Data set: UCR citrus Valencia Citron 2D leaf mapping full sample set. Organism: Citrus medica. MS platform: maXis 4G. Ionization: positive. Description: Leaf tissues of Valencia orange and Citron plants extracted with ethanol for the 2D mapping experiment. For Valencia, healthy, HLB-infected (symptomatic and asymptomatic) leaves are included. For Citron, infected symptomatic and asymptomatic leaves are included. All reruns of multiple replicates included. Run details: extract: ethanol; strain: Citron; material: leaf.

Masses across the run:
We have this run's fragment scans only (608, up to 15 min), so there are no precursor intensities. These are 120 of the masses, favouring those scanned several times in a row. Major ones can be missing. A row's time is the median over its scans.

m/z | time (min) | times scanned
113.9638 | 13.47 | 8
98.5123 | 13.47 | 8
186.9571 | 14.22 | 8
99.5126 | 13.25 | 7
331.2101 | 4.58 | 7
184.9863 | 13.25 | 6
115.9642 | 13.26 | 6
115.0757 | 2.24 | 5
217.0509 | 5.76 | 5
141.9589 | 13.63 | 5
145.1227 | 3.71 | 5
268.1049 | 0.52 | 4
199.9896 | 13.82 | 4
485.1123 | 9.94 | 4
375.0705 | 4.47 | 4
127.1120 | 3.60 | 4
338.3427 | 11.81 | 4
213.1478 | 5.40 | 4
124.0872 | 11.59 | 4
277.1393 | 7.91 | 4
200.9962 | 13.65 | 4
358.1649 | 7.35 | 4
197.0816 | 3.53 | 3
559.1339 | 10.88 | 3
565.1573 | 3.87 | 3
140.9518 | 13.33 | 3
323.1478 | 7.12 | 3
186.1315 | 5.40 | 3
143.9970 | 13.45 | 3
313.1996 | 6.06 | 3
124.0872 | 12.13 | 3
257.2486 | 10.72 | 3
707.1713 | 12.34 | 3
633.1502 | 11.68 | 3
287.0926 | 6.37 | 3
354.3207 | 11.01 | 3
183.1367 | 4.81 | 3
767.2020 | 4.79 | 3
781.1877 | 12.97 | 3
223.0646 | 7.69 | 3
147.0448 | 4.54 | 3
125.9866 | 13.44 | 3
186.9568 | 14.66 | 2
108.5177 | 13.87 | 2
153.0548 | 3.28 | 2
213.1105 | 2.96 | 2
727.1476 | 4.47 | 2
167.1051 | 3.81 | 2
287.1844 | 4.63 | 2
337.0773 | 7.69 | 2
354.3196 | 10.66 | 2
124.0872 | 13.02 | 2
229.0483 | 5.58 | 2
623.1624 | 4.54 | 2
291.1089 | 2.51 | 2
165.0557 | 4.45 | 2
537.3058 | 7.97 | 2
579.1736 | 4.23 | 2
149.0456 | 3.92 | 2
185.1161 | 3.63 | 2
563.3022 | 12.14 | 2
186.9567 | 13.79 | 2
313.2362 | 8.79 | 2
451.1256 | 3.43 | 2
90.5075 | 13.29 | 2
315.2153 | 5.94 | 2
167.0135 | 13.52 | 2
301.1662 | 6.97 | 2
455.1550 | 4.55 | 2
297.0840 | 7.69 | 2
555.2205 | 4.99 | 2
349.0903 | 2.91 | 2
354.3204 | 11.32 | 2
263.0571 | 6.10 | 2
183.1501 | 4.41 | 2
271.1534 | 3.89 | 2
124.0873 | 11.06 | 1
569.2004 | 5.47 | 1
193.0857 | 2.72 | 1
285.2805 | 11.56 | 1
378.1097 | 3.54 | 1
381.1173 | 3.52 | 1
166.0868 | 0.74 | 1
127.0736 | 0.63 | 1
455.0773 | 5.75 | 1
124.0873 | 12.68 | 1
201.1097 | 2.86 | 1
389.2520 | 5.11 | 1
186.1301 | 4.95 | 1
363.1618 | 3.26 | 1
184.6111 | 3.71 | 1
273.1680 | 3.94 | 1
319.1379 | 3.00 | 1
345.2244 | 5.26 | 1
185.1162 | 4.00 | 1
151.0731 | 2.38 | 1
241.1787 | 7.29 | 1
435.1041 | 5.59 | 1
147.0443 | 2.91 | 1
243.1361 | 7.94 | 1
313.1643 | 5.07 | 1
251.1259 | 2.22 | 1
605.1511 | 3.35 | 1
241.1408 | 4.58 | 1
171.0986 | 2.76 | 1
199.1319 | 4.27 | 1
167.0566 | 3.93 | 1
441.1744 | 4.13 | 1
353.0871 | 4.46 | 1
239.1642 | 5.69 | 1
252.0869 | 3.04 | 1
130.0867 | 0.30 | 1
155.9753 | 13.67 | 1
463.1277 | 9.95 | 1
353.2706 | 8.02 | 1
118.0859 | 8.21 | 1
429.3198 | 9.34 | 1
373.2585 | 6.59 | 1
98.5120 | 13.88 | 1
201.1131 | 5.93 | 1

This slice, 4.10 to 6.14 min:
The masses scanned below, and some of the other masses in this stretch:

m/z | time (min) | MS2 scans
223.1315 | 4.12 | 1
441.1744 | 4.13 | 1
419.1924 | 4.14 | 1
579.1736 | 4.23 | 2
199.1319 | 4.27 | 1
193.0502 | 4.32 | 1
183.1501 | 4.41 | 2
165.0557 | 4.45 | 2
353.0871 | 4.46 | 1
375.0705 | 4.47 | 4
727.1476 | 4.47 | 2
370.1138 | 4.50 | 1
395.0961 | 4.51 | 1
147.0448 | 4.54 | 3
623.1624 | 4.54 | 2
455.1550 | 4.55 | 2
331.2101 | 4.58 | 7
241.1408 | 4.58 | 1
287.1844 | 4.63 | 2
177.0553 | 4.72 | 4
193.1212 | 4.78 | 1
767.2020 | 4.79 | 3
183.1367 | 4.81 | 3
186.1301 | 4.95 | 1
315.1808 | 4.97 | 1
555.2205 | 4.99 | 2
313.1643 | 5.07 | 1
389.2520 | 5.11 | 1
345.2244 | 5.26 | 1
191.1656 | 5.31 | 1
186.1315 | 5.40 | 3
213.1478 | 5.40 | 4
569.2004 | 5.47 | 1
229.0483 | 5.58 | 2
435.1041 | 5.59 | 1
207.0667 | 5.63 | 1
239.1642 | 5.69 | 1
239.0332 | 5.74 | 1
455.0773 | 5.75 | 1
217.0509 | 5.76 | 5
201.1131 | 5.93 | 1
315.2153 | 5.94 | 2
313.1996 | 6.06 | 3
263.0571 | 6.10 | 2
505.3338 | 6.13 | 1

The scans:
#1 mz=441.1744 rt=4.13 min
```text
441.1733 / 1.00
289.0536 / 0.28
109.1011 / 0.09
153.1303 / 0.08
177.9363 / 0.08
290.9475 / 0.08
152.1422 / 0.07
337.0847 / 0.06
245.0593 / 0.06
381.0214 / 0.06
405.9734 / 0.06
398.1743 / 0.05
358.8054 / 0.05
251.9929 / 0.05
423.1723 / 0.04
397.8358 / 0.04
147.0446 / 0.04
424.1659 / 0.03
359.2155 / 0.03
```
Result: Best ion formula, uncertain: C19H30NaO10+. This ion alone may not settle the call.

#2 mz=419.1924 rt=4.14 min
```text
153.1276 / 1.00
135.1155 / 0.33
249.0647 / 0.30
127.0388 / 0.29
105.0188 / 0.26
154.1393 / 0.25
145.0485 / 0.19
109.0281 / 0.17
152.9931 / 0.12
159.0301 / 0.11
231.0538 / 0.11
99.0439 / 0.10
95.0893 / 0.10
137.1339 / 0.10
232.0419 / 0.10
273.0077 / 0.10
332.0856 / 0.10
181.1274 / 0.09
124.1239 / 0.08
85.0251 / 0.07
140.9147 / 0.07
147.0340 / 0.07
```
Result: Best ion formula, uncertain: C19H31O10+. Confidence 0.76.
Fragment ions:
99.0439 = C5H7O2+
105.0188 = C3H5O4+
109.0281 = C6H5O2+
127.0388 = C6H7O3+
135.1155 = C10H15+
145.0485 = C6H9O4+
153.1276 = C10H17O+

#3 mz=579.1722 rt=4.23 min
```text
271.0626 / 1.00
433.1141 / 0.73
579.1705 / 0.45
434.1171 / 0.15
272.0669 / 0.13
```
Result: Putatively Rhoifolin (C27H30O14, [M+H]+): CC1OC(OC2C(Oc3cc(O)c4c(=O)cc(-c5ccc(O)cc5)oc4c3)OC(CO)C(O)C2O)C(O)C(O)C1O The spectrum does not separate it from CC1OC(OC2OC(COc3cc(O)c4c(=O)cc(-c5ccc(O)cc5)oc4c3)C(O)C(O)C2O)C(O)C(O)C1O. (Flavonoids).
Fragment ions:
433.1141 = C21H21O10+ loss of C6H10O4
579.1705 = precursor

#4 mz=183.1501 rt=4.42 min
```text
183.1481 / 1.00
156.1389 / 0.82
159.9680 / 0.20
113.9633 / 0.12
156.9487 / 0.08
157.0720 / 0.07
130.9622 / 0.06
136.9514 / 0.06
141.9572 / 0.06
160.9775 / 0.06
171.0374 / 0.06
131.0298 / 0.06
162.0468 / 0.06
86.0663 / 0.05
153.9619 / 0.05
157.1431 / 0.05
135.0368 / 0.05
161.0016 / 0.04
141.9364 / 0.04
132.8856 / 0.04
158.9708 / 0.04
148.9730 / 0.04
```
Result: C10H19N2O+; most likely C10H18N2O as [M+H]+. No structure assigned. A better scan would help confirm this. Confidence 0.91.
Fragment ions:
156.1389 = C9H18NO+ loss of HCN
183.1481 = precursor

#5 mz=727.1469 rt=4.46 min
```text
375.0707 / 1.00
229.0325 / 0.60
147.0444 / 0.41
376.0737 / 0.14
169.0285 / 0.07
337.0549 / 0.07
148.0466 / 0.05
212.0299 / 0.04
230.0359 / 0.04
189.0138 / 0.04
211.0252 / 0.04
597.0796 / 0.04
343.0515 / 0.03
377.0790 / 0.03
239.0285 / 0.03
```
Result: Best ion formula, uncertain: C32H32NaO18+. Confidence 0.84.
Fragment ions:
147.0444 = C9H7O2+

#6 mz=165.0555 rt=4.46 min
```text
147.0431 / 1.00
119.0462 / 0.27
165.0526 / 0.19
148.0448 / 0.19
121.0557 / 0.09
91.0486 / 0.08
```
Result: Best ion formula, uncertain: C9H9O3+. This ion alone may not settle the call. Confidence 0.78.
Fragment ions:
147.0431 = C9H7O2+ loss of H2O
165.0526 = precursor

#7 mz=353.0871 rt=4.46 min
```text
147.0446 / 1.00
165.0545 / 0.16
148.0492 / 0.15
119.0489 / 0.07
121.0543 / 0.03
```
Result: Best ion formula, uncertain: C16H17O9+. Confidence 0.64.
Fragment ions:
119.0489 = C8H7O+
147.0446 = C9H7O2+
165.0545 = C9H9O3+ loss of C7H8O6

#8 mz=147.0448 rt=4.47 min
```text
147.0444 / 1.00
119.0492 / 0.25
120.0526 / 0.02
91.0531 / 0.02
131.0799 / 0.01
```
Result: Ion formula C9H7O2+; adduct and structure open. Possibly formed in the source. Confidence 1.00.
Fragment ions:
91.0531 = C7H7+ loss of C2O2
119.0492 = C8H7O+ loss of CO
147.0444 = precursor

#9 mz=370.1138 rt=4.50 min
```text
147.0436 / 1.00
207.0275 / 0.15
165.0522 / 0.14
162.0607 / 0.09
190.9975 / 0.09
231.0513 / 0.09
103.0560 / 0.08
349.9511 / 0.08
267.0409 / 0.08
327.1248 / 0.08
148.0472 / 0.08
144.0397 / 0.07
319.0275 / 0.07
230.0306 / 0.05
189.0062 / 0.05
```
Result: C16H20NO9+; most likely C16H16O9 as [M+NH4]+. No structure assigned. This ion alone may not settle the call. Confidence 0.92.
Fragment ions:
147.0436 = C9H7O2+
207.0275 = C10H7O5+ loss of C6H13NO4
230.0306 = C8H8NO7+ loss of C8H12O2

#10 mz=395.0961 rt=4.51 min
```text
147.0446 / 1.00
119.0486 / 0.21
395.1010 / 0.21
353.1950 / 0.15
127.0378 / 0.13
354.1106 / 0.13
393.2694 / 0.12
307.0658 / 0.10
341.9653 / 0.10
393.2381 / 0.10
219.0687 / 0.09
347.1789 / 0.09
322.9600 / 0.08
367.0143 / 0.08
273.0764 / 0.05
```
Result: Best ion formula, uncertain: C18H19O10+. Possibly formed in the source. Confidence 0.90.
Fragment ions:
119.0486 = C8H7O+
127.0378 = C6H7O3+
147.0446 = C9H7O2+
273.0764 = C15H13O5+ loss of C3H6O5
307.0658 = C11H15O10+ loss of C7H4

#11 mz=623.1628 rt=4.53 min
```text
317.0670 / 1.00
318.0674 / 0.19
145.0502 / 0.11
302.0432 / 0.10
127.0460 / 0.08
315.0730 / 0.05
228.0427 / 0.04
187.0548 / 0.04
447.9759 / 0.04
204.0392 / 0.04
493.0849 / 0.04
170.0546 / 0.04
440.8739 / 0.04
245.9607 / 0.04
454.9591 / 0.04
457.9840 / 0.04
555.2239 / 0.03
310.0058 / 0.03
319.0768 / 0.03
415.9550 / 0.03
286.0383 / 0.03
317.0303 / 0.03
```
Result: Best ion formula, uncertain: C28H31O16+. Confidence 0.57.
Fragment ions:
145.0502 = C6H9O4+
317.0670 = C16H13O7+

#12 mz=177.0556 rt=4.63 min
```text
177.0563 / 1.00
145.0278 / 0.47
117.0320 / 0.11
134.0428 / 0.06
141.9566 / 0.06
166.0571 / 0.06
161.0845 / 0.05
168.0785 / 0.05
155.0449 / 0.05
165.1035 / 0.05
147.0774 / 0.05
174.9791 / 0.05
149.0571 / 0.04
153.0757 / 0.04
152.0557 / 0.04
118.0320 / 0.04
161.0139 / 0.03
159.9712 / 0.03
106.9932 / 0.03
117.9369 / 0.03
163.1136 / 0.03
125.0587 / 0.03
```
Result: Tentative formulas, best first: C10H9O3+, score 0.18. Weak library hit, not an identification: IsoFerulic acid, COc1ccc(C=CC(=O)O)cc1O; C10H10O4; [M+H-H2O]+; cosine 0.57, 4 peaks.

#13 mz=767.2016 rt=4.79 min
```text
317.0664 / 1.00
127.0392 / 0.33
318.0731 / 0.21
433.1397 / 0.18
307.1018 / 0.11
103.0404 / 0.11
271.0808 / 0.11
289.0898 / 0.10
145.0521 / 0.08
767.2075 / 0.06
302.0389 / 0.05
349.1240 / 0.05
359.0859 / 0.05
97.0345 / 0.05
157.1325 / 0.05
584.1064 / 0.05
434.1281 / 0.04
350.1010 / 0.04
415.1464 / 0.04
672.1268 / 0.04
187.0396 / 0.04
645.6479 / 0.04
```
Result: C34H39O20+; most likely C34H38O20 as [M+H]+. No structure assigned. Confidence 0.81.
Structure candidates for C34H38O20 [M+H]+, most likely first:
0.11 COc1cc(-c2oc3cc(O)cc(O)c3c(=O)c2OC2OC(COC(=O)CC(C)(O)CC(=O)O)C(O)C(O)C2OC2OC(C)C(=O)C(O)C2O)ccc1O (in silico)
0.89 something else
Fragment ions:
127.0392 = C6H7O3+
187.0396 = C11H7O3+
271.0808 = C12H15O7+
289.0898 = C12H17O8+
307.1018 = C12H19O9+
317.0664 = C16H13O7+
349.1240 = C25H17O2+
767.2075 = precursor

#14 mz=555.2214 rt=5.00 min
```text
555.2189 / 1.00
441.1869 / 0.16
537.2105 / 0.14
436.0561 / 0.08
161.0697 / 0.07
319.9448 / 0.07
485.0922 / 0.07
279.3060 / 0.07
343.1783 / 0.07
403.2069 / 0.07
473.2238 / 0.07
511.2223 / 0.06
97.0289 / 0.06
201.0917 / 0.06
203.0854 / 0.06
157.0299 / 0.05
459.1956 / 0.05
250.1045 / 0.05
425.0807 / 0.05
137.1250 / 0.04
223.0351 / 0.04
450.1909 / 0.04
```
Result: Losses from the precursor: H2O to 537.2105.

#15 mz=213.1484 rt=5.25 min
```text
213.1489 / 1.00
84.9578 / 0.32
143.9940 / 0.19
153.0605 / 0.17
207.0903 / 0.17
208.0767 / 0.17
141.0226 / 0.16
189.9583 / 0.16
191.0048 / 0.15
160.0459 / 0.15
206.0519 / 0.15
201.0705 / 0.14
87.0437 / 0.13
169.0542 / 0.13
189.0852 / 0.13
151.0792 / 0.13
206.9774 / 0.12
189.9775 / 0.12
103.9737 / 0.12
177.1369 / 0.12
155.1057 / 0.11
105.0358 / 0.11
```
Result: Best ion formula, uncertain: C12H21O3+. Much of the strong signal is not assigned to this ion.

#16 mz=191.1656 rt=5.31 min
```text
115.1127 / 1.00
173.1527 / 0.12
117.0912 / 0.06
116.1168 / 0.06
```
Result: C10H23O3+; most likely C10H22O3 as [M+H]+. No structure assigned. Confidence 0.96. Likely class: Organooxygen compounds.
Fragment ions:
115.1127 = C7H15O+ loss of C3H8O2
117.0912 = C6H13O2+ loss of C4H10O
173.1527 = C10H21O2+ loss of H2O

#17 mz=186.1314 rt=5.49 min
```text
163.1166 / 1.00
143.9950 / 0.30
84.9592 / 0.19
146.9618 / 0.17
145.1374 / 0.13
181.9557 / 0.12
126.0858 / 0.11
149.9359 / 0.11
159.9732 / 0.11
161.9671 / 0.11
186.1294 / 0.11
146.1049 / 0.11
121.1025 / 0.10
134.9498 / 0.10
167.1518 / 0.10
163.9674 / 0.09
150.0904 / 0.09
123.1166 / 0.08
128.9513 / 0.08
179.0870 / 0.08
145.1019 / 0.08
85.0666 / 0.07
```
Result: Unknown.

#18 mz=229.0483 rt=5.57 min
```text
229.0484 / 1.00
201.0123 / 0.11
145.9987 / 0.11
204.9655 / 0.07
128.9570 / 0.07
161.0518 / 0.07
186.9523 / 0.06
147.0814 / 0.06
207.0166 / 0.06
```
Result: Best ion formula, uncertain: C11H10NaO4+. This ion alone may not settle the call.

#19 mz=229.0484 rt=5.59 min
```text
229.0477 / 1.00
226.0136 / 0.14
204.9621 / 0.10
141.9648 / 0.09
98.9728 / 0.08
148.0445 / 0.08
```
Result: Best ion formula, uncertain: C11H10NaO4+. This ion alone may not settle the call.

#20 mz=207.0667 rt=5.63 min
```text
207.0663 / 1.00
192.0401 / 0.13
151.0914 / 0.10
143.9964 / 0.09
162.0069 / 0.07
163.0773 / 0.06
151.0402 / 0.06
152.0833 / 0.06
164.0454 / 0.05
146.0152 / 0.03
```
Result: Best ion formula, uncertain: C11H11O4+. A better scan would help confirm this.

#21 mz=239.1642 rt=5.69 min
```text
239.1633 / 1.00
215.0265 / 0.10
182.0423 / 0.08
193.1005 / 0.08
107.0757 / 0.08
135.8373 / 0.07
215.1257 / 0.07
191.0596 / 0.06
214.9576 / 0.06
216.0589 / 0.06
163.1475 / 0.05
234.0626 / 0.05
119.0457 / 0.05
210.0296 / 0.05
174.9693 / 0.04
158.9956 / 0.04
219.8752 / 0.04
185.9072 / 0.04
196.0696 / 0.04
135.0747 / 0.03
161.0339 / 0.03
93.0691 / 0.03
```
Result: Best ion formula, uncertain: C14H23O3+. This spectrum alone may not be enough to confirm it.

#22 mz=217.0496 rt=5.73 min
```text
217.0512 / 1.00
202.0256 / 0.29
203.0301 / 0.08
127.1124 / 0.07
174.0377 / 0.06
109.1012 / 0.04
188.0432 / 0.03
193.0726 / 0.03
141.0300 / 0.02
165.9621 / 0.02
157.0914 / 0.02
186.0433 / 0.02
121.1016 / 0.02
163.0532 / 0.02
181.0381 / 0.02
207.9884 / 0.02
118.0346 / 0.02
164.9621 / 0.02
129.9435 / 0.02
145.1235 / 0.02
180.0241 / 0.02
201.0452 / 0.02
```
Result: Not annotated.

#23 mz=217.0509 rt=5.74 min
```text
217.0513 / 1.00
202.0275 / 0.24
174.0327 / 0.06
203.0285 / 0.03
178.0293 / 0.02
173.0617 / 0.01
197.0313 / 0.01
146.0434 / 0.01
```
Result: Tentative formulas, best first: C9H13O4S+, score 0.22.

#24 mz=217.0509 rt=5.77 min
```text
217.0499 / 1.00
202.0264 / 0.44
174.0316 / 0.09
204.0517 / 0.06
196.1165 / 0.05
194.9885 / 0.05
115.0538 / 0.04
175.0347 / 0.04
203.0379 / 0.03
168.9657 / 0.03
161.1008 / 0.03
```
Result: Ion formula C12H9O4+; adduct and structure open. A better scan would help confirm this. Confidence 0.95.
Structure candidates for C12H8O4 [M+H]+, most likely first:
0.04 4-methoxyfuro[2,3-f]chromen-7-one, COc1cc2oc(=O)ccc2c2occc12
0.04 Isobergaptene, COc1cc2occc2c2oc(=O)ccc12
0.03 4-methoxyfuro[2,3-g]isochromen-5-one, COc1c2ccoc2cc2ccoc(=O)c12
0.89 something else
Fragment ions:
115.0538 = C9H7+ loss of C3H2O4
217.0499 = precursor

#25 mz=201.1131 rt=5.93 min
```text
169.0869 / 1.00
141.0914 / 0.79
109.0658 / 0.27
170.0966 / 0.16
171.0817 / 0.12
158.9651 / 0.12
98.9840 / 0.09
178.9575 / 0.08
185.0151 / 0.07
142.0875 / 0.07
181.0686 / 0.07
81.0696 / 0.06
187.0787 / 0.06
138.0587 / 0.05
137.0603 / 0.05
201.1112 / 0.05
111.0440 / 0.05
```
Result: Best ion formula, uncertain: C10H17O4+. Confidence 0.72.
Structure candidates for C10H16O4 [M+H]+, most likely first:
0.07 dimethyl cyclohexane-1,1-dicarboxylate, COC(=O)C1(C(=O)OC)CCCCC1
0.06 dimethyl cyclohexanedicarboxylate, COC(=O)C1CCC(C(=O)OC)CC1
0.87 something else
Fragment ions:
81.0696 = C6H9+ loss of C4H8O4
109.0658 = C7H9O+ loss of C3H8O3
111.0440 = C6H7O2+ loss of C4H10O2
137.0603 = C8H9O2+
141.0914 = C8H13O2+ loss of C2H4O2
169.0869 = C9H13O3+ loss of CH4O
201.1112 = precursor

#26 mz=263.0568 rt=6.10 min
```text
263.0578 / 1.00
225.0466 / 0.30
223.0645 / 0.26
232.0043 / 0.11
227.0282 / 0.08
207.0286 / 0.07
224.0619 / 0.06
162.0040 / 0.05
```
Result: Likely siloxane background ion. Confidence 0.95.

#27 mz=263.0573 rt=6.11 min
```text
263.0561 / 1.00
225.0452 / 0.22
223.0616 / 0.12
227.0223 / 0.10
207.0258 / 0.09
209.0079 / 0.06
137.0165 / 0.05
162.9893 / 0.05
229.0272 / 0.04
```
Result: Likely siloxane background ion. Confidence 0.95.

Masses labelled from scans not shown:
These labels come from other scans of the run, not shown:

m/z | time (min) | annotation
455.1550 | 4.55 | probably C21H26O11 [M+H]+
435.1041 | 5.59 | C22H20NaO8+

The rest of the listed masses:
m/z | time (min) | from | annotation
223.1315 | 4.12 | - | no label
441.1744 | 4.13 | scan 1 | tentatively C19H30NaO10+
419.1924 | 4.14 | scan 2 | tentatively C19H31O10+
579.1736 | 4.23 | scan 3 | putatively Rhoifolin or an isomer, C27H30O14 [M+H]+
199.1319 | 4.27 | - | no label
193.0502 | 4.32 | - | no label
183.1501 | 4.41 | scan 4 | probably C10H18N2O [M+H]+
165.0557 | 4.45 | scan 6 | tentatively C9H9O3+
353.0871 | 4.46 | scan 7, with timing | probably [M+H]+ of the molecule that gives 370.1138 (C16H16O9)
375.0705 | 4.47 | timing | probably [M+Na]+ of the molecule that gives 370.1138 (C16H16O9)
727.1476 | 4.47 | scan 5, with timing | probably [2M+Na]+ of the molecule that gives 370.1138 (C16H16O9)
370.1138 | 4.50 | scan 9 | probably C16H16O9 [M+NH4]+
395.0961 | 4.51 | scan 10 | tentatively C18H19O10+
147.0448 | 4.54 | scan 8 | C9H7O2+
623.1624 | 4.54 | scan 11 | tentatively C28H31O16+
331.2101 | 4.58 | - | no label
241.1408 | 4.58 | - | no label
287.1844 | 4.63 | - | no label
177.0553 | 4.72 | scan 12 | no label
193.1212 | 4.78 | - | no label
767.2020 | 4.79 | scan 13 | probably C34H38O20 [M+H]+
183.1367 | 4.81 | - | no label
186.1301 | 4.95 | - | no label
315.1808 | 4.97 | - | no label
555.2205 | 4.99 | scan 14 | no label
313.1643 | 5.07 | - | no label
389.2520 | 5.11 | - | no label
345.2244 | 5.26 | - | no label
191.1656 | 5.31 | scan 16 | probably C10H22O3 [M+H]+
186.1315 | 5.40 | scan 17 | no label
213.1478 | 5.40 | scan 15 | tentatively C12H21O3+ (the spectrum may be mixed)
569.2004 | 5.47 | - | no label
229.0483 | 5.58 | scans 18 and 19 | tentatively C11H10NaO4+
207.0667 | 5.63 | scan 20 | tentatively C11H11O4+
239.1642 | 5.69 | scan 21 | tentatively C14H23O3+
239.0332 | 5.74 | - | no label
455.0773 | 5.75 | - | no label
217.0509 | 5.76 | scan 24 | probably C12H9O4+
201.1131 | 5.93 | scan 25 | tentatively C10H17O4+
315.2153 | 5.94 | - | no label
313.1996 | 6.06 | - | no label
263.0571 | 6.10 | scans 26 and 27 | probably a siloxane background ion
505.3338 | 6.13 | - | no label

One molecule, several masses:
- At 4.50 min, 4 masses probably come from one molecule, C16H16O9: 370.1138 [M+NH4]+, 353.0871 [M+H]+, 375.0705 [M+Na]+ and 727.1476 [2M+Na]+.